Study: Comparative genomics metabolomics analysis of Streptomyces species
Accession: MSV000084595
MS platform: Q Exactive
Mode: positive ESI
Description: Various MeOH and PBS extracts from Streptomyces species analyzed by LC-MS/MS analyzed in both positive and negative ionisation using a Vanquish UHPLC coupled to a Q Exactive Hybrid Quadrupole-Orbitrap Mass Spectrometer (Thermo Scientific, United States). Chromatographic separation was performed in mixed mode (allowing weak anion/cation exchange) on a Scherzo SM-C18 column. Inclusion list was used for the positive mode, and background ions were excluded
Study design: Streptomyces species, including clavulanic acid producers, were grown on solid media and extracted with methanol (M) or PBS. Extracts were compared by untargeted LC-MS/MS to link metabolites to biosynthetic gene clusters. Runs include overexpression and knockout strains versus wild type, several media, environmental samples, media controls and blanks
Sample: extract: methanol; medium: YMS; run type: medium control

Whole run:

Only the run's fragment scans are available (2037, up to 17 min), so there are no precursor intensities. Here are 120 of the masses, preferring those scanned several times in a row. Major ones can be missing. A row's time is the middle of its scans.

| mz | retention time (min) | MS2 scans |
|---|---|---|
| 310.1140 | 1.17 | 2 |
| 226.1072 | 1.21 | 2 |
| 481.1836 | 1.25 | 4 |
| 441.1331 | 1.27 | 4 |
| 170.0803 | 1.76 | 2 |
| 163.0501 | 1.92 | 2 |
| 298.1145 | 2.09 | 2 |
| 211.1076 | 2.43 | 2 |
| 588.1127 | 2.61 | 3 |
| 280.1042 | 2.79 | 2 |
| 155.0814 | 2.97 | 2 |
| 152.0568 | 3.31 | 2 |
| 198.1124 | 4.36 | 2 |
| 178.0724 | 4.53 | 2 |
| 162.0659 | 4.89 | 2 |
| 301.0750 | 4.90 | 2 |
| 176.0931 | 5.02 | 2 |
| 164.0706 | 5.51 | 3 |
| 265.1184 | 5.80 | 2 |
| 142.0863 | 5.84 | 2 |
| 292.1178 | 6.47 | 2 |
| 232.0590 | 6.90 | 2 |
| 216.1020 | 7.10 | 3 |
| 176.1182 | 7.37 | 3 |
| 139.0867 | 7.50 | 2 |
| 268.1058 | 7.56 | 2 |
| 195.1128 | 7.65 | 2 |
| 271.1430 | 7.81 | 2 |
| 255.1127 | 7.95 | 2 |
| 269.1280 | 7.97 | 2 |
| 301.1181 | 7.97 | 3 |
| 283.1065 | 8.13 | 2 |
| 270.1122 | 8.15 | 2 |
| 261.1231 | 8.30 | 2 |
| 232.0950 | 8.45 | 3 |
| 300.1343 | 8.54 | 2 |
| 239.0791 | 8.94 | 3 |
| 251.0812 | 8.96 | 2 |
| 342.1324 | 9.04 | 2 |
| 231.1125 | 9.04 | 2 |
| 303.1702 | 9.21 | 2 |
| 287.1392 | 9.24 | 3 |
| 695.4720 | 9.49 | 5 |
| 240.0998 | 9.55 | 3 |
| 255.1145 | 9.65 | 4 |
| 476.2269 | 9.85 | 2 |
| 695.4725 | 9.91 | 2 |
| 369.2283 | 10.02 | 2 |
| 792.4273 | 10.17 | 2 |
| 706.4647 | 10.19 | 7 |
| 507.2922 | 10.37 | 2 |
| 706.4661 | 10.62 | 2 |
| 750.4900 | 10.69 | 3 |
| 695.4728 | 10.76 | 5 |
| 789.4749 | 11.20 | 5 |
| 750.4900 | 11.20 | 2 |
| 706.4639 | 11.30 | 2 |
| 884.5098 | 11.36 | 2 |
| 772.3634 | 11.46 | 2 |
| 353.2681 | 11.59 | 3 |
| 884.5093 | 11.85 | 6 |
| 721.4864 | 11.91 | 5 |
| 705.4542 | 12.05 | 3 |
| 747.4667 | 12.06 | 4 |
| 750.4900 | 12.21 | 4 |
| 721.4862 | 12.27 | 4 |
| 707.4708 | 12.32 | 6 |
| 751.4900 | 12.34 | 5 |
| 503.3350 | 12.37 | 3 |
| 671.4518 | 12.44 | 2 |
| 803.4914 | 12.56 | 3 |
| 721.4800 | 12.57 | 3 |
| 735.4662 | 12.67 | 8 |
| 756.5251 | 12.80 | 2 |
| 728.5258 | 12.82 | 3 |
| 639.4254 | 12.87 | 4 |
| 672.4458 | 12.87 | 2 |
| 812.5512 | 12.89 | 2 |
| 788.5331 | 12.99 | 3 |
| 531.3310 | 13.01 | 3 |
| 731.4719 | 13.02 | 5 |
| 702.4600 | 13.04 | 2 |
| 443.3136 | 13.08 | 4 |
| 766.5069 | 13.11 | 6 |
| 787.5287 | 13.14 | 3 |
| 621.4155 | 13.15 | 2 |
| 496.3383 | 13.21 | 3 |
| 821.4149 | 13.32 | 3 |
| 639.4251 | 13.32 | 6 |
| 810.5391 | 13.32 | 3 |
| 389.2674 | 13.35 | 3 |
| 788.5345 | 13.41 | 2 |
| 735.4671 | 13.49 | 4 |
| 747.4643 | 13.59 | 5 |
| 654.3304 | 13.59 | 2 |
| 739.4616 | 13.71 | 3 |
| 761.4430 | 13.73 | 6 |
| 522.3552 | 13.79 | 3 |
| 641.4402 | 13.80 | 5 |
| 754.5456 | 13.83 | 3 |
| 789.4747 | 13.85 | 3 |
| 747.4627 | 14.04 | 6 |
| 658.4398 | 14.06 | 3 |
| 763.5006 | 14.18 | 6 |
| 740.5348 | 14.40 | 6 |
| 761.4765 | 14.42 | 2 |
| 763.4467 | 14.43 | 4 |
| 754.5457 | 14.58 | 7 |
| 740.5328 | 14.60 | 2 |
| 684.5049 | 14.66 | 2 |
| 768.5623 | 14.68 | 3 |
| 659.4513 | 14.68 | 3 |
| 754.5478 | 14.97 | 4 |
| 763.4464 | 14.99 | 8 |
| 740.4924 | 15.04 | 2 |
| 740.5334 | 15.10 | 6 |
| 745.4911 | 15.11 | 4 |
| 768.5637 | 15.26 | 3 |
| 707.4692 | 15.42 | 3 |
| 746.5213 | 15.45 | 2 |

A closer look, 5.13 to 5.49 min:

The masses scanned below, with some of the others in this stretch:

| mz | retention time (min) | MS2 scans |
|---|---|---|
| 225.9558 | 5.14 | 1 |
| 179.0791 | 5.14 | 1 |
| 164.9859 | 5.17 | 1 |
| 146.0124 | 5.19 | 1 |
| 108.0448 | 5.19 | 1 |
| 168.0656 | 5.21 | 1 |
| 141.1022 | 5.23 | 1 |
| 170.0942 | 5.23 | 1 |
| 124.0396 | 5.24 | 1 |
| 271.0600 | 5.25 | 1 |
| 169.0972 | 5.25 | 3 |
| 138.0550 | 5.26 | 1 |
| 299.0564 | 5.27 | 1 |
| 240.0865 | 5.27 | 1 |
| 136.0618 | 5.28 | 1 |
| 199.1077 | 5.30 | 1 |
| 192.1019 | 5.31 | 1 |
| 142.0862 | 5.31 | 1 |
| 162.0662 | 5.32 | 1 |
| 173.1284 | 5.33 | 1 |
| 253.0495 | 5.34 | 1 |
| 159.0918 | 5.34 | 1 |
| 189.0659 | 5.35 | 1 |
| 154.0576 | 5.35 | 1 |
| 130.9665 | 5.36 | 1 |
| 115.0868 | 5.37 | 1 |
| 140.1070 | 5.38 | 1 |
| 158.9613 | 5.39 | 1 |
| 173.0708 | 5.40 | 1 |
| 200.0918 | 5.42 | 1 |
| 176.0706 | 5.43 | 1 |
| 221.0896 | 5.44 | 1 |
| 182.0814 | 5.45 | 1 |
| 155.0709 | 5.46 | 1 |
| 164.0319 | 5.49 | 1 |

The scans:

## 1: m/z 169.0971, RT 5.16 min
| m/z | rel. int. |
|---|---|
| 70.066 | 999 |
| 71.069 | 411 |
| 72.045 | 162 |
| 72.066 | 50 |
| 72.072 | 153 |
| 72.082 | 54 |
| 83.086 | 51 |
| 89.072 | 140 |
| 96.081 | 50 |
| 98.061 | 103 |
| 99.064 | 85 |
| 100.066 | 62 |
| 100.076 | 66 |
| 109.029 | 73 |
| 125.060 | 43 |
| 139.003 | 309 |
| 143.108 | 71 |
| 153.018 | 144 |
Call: Likely formula C8H12N2O2 ([M+H]+, ion C8H13N2O2+). Confidence 0.85.
Candidates for C8H12N2O2 [M+H]+, with the chance of each: Cyclo(-Ala-Pro), CC1N=C(O)C2CCCN2C1=O (0.20) | other (0.80)
Peaks: 70.066 C4H8N+ loss of C4H5NO2 | 72.045 C3H6NO+ loss of C5H7NO | 72.082 C4H10N+ loss of C4H3NO2 | 83.086 C6H11+ loss of C2H2N2O2 | 89.072 C3H9N2O+ loss of C5H4O | 96.081 C6H10N+ loss of C2H3NO2 | 98.061 C5H8NO+ loss of C3H5NO | 100.076 C5H10NO+ loss of C3H3NO | 109.029 C6H5O2+ loss of C2H8N2 | 125.060 C7H9O2+ loss of CH4N2

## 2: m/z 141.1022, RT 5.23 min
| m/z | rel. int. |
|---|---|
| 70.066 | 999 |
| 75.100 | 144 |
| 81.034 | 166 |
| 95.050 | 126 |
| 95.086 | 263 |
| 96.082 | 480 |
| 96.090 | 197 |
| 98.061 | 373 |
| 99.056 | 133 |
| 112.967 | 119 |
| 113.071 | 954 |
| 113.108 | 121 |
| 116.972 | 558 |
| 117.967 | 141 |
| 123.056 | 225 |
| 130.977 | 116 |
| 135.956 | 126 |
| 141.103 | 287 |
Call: The ion is C7H13N2O+. Confidence 0.98.
Peaks: 70.066 C4H8N+ loss of C3H5NO | 81.034 C5H5O+ loss of C2H8N2 | 95.050 C6H7O+ loss of CH6N2 | 96.082 C6H10N+ loss of CH3NO | 98.061 C5H8NO+ loss of C2H5N | 99.056 C4H7N2O+ loss of C3H6 | 113.071 C5H9N2O+ loss of C2H4 | 113.108 C6H13N2+ loss of CO | 141.103 C7H13N2O+ (precursor)

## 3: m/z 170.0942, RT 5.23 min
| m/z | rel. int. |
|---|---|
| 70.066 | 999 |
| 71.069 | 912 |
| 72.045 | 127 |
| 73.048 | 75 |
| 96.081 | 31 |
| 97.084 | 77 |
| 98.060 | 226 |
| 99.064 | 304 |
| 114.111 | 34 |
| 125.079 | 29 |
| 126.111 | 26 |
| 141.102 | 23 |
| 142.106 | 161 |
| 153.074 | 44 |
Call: Fragments with one fitting formula: 98.060 C5H8NO+, 72.045 C3H6NO+, 70.066 C4H8N+. Often a marker: 70.066 (proline immonium); isomers are possible.

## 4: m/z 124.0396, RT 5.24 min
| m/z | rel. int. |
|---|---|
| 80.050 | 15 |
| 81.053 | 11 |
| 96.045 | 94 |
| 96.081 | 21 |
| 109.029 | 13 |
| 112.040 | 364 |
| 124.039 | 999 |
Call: The ion is C6H6NO2+. Confidence 0.98.
Candidates for C6H5NO2 [M+H]+, with the chance of each: 5-hydroxypyridine-2-carbaldehyde, O=Cc1ccc(O)cn1 (0.05) | 3-hydroxypyridine-2-carbaldehyde, O=Cc1ncccc1O (0.04) | 4-oxo-1H-pyridine-2-carbaldehyde, O=Cc1cc(=O)cc[nH]1 (0.04) | [1,3]dioxolo[4,5-b]pyridine, c1cnc2c(c1)OCO2 (0.04) | other (0.83)
Peaks: 80.050 C5H6N+ loss of CO2 | 96.045 C5H6NO+ loss of CO | 124.039 C6H6NO2+ (precursor)

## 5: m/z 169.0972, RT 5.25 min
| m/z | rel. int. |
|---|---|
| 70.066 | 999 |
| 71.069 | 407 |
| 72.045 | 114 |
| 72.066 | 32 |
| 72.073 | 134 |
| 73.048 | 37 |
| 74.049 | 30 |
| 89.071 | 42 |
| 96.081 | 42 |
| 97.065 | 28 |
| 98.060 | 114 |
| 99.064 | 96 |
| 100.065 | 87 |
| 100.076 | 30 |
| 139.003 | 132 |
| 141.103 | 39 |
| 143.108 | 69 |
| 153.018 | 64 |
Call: Likely formula C8H12N2O2 ([M+H]+, ion C8H13N2O2+). Confidence 0.80.
Candidates for C8H12N2O2 [M+H]+, with the chance of each: Cyclo(-Ala-Pro), CC1N=C(O)C2CCCN2C1=O (0.29) | other (0.71)
Peaks: 70.066 C4H8N+ loss of C4H5NO2 | 72.045 C3H6NO+ loss of C5H7NO | 89.071 C3H9N2O+ loss of C5H4O | 96.081 C6H10N+ loss of C2H3NO2 | 98.060 C5H8NO+ loss of C3H5NO

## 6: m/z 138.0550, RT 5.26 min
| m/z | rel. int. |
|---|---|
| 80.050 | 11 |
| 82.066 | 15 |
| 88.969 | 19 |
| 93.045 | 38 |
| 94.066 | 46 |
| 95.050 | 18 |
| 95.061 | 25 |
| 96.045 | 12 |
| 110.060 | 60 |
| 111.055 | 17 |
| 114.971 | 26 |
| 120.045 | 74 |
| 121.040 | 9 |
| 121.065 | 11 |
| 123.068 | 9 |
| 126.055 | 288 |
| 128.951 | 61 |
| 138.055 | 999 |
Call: The ion is C7H8NO2+. Confidence 1.00.
Peaks: 82.066 C5H8N+ loss of C2O2 | 94.066 C6H8N+ loss of CO2 | 95.050 C6H7O+ loss of HNCO | 110.060 C6H8NO+ loss of CO | 120.045 C7H6NO+ loss of H2O | 138.055 C7H8NO2+ (precursor)

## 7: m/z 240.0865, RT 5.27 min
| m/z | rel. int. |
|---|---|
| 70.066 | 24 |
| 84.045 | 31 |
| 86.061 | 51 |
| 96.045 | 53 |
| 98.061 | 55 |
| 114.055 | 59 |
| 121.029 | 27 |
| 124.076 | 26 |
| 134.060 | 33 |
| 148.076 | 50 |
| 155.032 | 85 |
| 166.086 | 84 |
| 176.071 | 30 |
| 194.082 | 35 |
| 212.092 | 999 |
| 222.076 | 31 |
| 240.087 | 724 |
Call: Likely formula C11H13NO5 ([M+H]+, ion C11H14NO5+). Confidence 0.72.
Peaks: 86.061 C4H8NO+ | 96.045 C5H6NO+ | 98.061 C5H8NO+ | 114.055 C5H8NO2+ | 148.076 C9H10NO+ loss of C2H4O4 | 166.086 C9H12NO2+ loss of C2H2O3 | 212.092 C10H14NO4+ loss of CO | 240.087 C11H14NO5+ (precursor)

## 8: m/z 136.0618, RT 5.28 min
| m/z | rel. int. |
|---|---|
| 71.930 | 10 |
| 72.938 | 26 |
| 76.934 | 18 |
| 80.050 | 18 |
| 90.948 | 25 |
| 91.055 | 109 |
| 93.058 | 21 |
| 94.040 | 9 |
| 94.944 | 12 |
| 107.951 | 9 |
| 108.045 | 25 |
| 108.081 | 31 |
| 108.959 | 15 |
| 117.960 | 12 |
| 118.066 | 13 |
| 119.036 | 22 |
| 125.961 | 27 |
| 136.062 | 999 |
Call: Ion formula probably C5H6N5+.

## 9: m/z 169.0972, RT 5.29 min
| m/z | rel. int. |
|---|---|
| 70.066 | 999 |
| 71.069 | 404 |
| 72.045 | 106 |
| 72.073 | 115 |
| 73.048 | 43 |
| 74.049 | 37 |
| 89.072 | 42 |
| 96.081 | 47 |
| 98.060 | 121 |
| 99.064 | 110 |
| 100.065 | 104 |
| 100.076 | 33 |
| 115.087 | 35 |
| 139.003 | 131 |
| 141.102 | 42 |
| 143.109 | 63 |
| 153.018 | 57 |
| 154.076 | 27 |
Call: Likely formula C8H12N2O2 ([M+H]+, ion C8H13N2O2+). Confidence 0.84.
Candidates for C8H12N2O2 [M+H]+, with the chance of each: Cyclo(-Ala-Pro), CC1N=C(O)C2CCCN2C1=O (0.37) | other (0.63)
Peaks: 70.066 C4H8N+ loss of C4H5NO2 | 72.045 C3H6NO+ loss of C5H7NO | 89.072 C3H9N2O+ loss of C5H4O | 96.081 C6H10N+ loss of C2H3NO2 | 98.060 C5H8NO+ loss of C3H5NO | 141.102 C7H13N2O+ loss of CO

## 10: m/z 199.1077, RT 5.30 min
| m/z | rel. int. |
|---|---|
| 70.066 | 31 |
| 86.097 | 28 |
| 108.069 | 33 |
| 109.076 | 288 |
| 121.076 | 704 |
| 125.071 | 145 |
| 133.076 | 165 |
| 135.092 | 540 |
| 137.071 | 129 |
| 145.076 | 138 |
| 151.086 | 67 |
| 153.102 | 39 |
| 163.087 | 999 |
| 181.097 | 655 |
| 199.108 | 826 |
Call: Likely formula C9H14N2O3 ([M+H]+, ion C9H15N2O3+). Confidence 0.99. Likely class: Diazines.
Candidates for C9H14N2O3 [M+H]+, with the chance of each: 2-Methyl-3-(2',3',4'-trihydroxybutyl)pyrazine, Cc1nccnc1CC(O)C(O)CO (0.26) | 4-(6-methylpyrazin-2-yl)butane-1,2,3-triol, Cc1cncc(CC(O)C(O)CO)n1 (0.22) | other (0.52)
Peaks: 109.076 C6H9N2+ loss of C3H6O3 | 121.076 C7H9N2+ loss of C2H6O3 | 125.071 C6H9N2O+ loss of C3H6O2 | 133.076 C8H9N2+ | 135.092 C8H11N2+ loss of CH2O2 + H2O | 137.071 C7H9N2O+ loss of C2H6O2 | 145.076 C9H9N2+ loss of 3 H2O | 151.086 C8H11N2O+ loss of CH4O2 | 163.087 C9H11N2O+ loss of 2 H2O | 181.097 C9H13N2O2+ loss of H2O | 199.108 C9H15N2O3+ (precursor)

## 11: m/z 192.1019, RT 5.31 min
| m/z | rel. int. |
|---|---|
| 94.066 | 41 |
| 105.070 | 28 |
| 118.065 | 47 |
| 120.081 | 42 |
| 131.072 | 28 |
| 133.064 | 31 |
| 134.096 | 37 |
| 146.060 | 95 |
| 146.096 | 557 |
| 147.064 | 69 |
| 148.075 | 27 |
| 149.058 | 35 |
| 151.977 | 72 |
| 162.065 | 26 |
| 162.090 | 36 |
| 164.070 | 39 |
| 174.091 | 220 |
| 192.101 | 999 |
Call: Neutral losses: H2O to 174.091, CH2O2 to 146.096, C2H6O to 146.060. Ranked ion formulas (unconfirmed): C11H14NO2+, score 0.91. If right, neutral C11H13NO2, [M+H]+. Under C11H14NO2+: peaks explained: 174.091 C11H12NO+, 164.070 C9H10NO2+, 146.096 C10H12N+, 146.060 C9H8NO+, 134.096 C9H12N+, 120.081 C8H10N+, 118.065 C8H8N+, 105.070 C8H9+, 94.066 C6H8N+.

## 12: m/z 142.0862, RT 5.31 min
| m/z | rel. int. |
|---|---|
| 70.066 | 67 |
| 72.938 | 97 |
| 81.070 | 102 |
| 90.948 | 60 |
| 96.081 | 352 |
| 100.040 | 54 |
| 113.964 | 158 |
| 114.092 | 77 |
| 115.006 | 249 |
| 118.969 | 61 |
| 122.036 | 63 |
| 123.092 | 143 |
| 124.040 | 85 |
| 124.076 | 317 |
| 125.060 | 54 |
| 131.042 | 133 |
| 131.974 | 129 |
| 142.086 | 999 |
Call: The ion is C7H12NO2+. This scan alone may not settle the call.

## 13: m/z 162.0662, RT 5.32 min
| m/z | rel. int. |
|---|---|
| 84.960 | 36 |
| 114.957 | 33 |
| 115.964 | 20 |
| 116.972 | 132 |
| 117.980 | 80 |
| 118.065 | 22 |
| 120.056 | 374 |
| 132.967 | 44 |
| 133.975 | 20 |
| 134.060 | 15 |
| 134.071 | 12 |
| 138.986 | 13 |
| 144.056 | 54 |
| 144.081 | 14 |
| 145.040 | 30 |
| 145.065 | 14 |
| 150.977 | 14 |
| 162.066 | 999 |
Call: Likely formula C8H7N3O ([M+H]+, ion C8H8N3O+). Confidence 0.87.
Peaks: 120.056 C6H6N3+ loss of C2H2O | 144.056 C8H6N3+ loss of H2O | 145.040 C8H5N2O+ loss of NH3 | 162.066 C8H8N3O+ (precursor)

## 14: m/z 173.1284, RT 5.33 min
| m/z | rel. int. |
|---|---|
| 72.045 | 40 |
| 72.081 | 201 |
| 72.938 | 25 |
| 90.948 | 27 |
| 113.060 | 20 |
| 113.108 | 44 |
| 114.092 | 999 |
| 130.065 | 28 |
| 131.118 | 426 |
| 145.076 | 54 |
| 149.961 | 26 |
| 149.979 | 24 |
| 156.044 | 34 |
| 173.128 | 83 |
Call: C8H16N2O2, seen as [M+H]+. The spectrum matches N-(4-acetamidobutyl)acetamide, CC(=O)NCCCCNC(C)=O (MSI level 2).
Peaks: 72.045 C3H6NO+ | 72.081 C4H10N+ | 113.108 C6H13N2+ loss of C2H4O2 | 114.092 C6H12NO+ (*CCCCNC(C)=O) | 131.118 C6H15N2O+ loss of C2H2O | 173.128 C8H17N2O2+ (precursor)

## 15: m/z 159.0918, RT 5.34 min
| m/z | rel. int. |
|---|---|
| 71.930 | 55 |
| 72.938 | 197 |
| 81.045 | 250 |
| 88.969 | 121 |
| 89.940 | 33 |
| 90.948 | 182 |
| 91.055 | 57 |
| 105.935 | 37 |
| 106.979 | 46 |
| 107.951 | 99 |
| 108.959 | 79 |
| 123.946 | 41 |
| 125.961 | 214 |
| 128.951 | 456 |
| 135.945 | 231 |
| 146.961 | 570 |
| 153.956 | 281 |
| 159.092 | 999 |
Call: Likely formula C10H10N2 ([M+H]+, ion C10H11N2+). Some main peaks are unassigned, so the spectrum may be mixed.

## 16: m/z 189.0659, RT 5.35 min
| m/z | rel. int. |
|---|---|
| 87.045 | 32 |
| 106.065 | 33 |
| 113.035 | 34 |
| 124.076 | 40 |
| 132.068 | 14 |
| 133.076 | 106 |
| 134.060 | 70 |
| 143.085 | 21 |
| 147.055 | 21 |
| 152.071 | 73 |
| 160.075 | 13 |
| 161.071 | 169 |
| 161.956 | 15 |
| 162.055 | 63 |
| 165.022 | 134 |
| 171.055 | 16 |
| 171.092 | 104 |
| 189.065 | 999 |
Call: Likely formula C10H8N2O2 ([M+H]+, ion C10H9N2O2+). Confidence 0.84.
Peaks: 106.065 C7H8N+ loss of C3HNO2 | 113.035 C4H5N2O2+ loss of C6H4 | 133.076 C8H9N2+ loss of C2O2 | 134.060 C8H8NO+ loss of C2HNO | 147.055 C8H7N2O+ loss of C2H2O | 161.071 C9H9N2O+ loss of CO | 162.055 C9H8NO2+ loss of HCN | 171.055 C10H7N2O+ loss of H2O | 189.065 C10H9N2O2+ (precursor)

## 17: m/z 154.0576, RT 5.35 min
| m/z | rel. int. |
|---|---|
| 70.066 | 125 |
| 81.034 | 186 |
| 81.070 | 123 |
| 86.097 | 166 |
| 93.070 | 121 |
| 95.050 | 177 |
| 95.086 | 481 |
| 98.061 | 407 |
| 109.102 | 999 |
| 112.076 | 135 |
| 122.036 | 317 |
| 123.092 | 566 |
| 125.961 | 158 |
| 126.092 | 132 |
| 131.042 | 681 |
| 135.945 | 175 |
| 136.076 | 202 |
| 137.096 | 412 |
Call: Fragments with one fitting formula: 93.070 C7H9+, 81.070 C6H9+.

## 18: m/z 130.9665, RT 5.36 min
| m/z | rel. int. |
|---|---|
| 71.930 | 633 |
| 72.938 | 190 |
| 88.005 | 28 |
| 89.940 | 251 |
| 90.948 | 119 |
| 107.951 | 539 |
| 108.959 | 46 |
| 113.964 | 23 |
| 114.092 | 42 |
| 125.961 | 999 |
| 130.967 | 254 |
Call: Likely inorganic or metal-containing ion. Confidence 0.80.

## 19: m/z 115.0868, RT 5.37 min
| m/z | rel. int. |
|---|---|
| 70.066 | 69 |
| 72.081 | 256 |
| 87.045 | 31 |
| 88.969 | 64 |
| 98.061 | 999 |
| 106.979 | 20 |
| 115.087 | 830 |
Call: Likely formula C5H10N2O ([M+H]+, ion C5H11N2O+). Confidence 0.87.
Candidates for C5H10N2O [M+H]+, with the chance of each: 1,3-diazepan-2-one, O=C1NCCCCN1 (0.16) | pyrrolidine-1-carboxamide, NC(=O)N1CCCC1 (0.08) | other (0.76)
Peaks: 70.066 C4H8N+ loss of CH3NO | 72.081 C4H10N+ loss of HNCO | 98.061 C5H8NO+ loss of NH3 | 115.087 C5H11N2O+ (precursor)

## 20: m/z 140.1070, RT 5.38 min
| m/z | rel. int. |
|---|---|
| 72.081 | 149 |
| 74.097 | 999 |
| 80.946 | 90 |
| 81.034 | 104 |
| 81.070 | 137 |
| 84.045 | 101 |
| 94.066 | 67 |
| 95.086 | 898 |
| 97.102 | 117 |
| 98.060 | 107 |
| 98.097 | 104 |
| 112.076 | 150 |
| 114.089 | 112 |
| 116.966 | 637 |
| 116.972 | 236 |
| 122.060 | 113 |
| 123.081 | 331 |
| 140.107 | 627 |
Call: The ion is C8H14NO+. Confidence 0.98.
Peaks: 72.081 C4H10N+ loss of C4H4O | 74.097 C4H12N+ loss of C4H2O | 81.034 C5H5O+ loss of C3H9N | 81.070 C6H9+ loss of C2H5NO | 84.045 C4H6NO+ loss of C4H8 | 94.066 C6H8N+ loss of C2H6O | 95.086 C7H11+ loss of CH3NO | 97.102 C7H13+ loss of HNCO | 98.060 C5H8NO+ loss of C3H6 | 98.097 C6H12N+ loss of C2H2O | 112.076 C6H10NO+ loss of C2H4 | 123.081 C8H11O+ loss of NH3 | 140.107 C8H14NO+ (precursor)

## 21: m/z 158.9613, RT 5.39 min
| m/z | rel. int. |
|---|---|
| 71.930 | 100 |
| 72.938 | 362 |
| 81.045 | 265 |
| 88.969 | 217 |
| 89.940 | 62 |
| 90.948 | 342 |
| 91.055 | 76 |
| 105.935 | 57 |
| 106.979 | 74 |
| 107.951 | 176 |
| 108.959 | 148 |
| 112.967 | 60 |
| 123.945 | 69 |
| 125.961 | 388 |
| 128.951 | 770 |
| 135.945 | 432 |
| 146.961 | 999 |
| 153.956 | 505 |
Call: Likely salt cluster ion. Confidence 0.80.

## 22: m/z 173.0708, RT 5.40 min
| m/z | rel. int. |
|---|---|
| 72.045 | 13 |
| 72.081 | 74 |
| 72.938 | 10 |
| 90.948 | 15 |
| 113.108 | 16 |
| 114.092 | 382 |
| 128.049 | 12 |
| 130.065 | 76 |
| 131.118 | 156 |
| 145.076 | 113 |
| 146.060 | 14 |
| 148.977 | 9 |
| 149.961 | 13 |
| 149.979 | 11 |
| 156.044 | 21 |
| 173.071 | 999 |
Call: Ion formula probably C10H9N2O+. Another ion of the same compound would help confirm this.

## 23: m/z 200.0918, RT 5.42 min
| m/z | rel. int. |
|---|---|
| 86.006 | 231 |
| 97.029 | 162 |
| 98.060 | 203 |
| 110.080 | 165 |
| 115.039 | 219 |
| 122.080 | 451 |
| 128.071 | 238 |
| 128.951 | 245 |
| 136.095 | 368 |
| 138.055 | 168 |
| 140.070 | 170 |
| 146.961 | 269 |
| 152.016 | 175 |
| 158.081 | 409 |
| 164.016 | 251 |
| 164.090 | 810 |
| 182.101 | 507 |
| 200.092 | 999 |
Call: The ion is C9H14NO4+. Another ion of the same compound would help confirm this.

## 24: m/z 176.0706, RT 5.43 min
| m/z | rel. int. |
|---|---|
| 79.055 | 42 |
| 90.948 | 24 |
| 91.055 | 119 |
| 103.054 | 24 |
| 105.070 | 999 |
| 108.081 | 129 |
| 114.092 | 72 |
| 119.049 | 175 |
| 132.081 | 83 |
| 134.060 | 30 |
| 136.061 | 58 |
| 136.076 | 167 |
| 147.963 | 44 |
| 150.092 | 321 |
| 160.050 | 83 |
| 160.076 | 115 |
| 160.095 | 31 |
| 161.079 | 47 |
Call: Ion formula probably C10H10NO2+. Confidence 0.78.
Peaks: 79.055 C6H7+ loss of C4H3NO2 | 91.055 C7H7+ loss of C3H3NO2 | 105.070 C8H9+ loss of C2HNO2 | 119.049 C8H7O+ loss of C2H3NO | 132.081 C9H10N+ loss of CO2

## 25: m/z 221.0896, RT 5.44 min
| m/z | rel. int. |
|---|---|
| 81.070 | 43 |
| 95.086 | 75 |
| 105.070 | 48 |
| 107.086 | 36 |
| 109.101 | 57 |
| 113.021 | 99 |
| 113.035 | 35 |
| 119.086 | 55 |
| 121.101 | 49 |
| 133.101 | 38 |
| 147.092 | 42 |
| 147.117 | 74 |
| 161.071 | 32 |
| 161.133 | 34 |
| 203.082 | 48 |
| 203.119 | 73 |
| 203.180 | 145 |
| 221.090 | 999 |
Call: Likely formula C9H14N2O3 ([M+Na]+, ion C9H14N2NaO3+). Confidence 0.89. Likely class: Diazines. Another ion of the same compound would help confirm this.
Peaks: 81.070 C6H9+ | 95.086 C7H11+ | 105.070 C8H9+ | 107.086 C8H11+ | 109.101 C8H13+ | 113.021 C3H6NaO3+ | 113.035 C4H5N2O2+ | 119.086 C9H11+ | 121.101 C9H13+ loss of HN2NaO3 | 147.092 C9H11N2+ | 161.071 C9H9N2O+ | 221.090 C9H14N2NaO3+ (precursor)

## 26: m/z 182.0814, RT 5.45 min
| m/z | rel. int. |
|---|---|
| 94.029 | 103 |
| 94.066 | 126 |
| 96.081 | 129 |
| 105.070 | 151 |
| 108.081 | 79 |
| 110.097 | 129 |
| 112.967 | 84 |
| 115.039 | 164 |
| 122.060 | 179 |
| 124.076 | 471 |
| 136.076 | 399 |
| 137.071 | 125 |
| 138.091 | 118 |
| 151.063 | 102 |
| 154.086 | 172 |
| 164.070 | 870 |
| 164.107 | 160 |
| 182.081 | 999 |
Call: Likely formula C9H11NO3 ([M+H]+, ion C9H12NO3+). Confidence 0.72.
Peaks: 94.029 C5H4NO+ loss of C4H8O2 | 94.066 C6H8N+ loss of C3H4O3 | 96.081 C6H10N+ loss of C3H2O3 | 105.070 C8H9+ loss of CH3NO3 | 108.081 C7H10N+ loss of C2H2O3 | 110.097 C7H12N+ loss of C2O3 | 115.039 C5H7O3+ loss of C4H5N | 122.060 C7H8NO+ loss of C2H4O2 | 124.076 C7H10NO+ loss of C2H2O2 | 136.076 C8H10NO+ loss of CH2O2 | 138.091 C8H12NO+ loss of CO2 | 151.063 C8H9NO2+• | 154.086 C8H12NO2+ loss of CO | 164.070 C9H10NO2+ loss of H2O | 182.081 C9H12NO3+ (precursor)

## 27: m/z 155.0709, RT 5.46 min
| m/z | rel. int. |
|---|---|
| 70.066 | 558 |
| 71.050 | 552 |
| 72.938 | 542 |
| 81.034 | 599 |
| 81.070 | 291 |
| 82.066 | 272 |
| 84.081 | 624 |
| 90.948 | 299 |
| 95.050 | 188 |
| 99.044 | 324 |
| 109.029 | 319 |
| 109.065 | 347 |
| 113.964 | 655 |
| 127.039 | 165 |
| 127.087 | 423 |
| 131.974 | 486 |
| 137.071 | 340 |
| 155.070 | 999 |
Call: Neutral losses: CH2O2 to 109.065, C2H6O to 109.029, C2H4O2 to 95.050, C2H2O3 to 81.070. Fragments with one fitting formula: 127.039 C6H7O3+, 109.065 C7H9O+, 109.029 C6H5O2+, 99.044 C5H7O2+, 95.050 C6H7O+, 82.066 C5H8N+, 81.070 C6H9+, 81.034 C5H5O+.

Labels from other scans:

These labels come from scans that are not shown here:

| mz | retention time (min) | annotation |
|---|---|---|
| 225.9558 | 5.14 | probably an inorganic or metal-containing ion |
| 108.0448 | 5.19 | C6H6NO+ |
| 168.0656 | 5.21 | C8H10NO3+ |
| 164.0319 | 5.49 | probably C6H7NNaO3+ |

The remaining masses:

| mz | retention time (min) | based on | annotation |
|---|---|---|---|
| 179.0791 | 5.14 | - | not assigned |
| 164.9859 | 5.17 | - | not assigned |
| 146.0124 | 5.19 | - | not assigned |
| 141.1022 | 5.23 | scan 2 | C7H13N2O+ |
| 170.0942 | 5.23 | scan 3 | not assigned |
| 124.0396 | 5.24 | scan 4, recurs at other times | C6H6NO2+ (perhaps background, or a peak's tail) |
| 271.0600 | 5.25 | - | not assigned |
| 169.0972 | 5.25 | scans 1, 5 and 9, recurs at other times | probably C8H12N2O2 [M+H]+ (perhaps background, or a peak's tail) |
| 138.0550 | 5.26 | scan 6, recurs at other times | C7H8NO2+ (perhaps background, or a peak's tail) |
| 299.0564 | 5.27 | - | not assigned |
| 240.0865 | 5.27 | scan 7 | probably C11H13NO5 [M+H]+ |
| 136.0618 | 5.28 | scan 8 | tentatively C5H6N5+ |
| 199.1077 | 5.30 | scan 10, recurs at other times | probably C9H14N2O3 [M+H]+ (perhaps background, or a peak's tail) |
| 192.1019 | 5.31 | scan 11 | not assigned |
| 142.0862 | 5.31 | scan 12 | probably C7H12NO2+ |
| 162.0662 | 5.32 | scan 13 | probably C8H7N3O [M+H]+ |
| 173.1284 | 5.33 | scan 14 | putatively N-(4-acetamidobutyl)acetamide, C8H16N2O2 [M+H]+ |
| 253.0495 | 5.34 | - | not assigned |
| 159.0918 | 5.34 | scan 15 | probably C10H10N2 [M+H]+ (the spectrum may be mixed) |
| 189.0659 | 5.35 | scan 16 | probably C10H8N2O2 [M+H]+ |
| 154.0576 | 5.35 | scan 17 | not assigned |
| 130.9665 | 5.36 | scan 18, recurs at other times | probably an inorganic or metal-containing ion (perhaps background, or a peak's tail) |
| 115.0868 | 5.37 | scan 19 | probably C5H10N2O [M+H]+ |
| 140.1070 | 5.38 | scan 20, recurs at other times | C8H14NO+ (perhaps background, or a peak's tail) |
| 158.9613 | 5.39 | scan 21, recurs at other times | probably a salt cluster ion (perhaps background, or a peak's tail) |
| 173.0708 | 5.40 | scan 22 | tentatively C10H9N2O+ |
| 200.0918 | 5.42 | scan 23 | probably C9H14NO4+ |
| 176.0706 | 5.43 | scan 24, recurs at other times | tentatively C10H10NO2+ (perhaps background, or a peak's tail) |
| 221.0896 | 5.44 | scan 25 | probably C9H14N2O3 [M+Na]+ |
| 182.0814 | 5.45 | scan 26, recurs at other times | probably C9H11NO3 [M+H]+ (perhaps background, or a peak's tail) |
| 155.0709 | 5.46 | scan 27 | not assigned |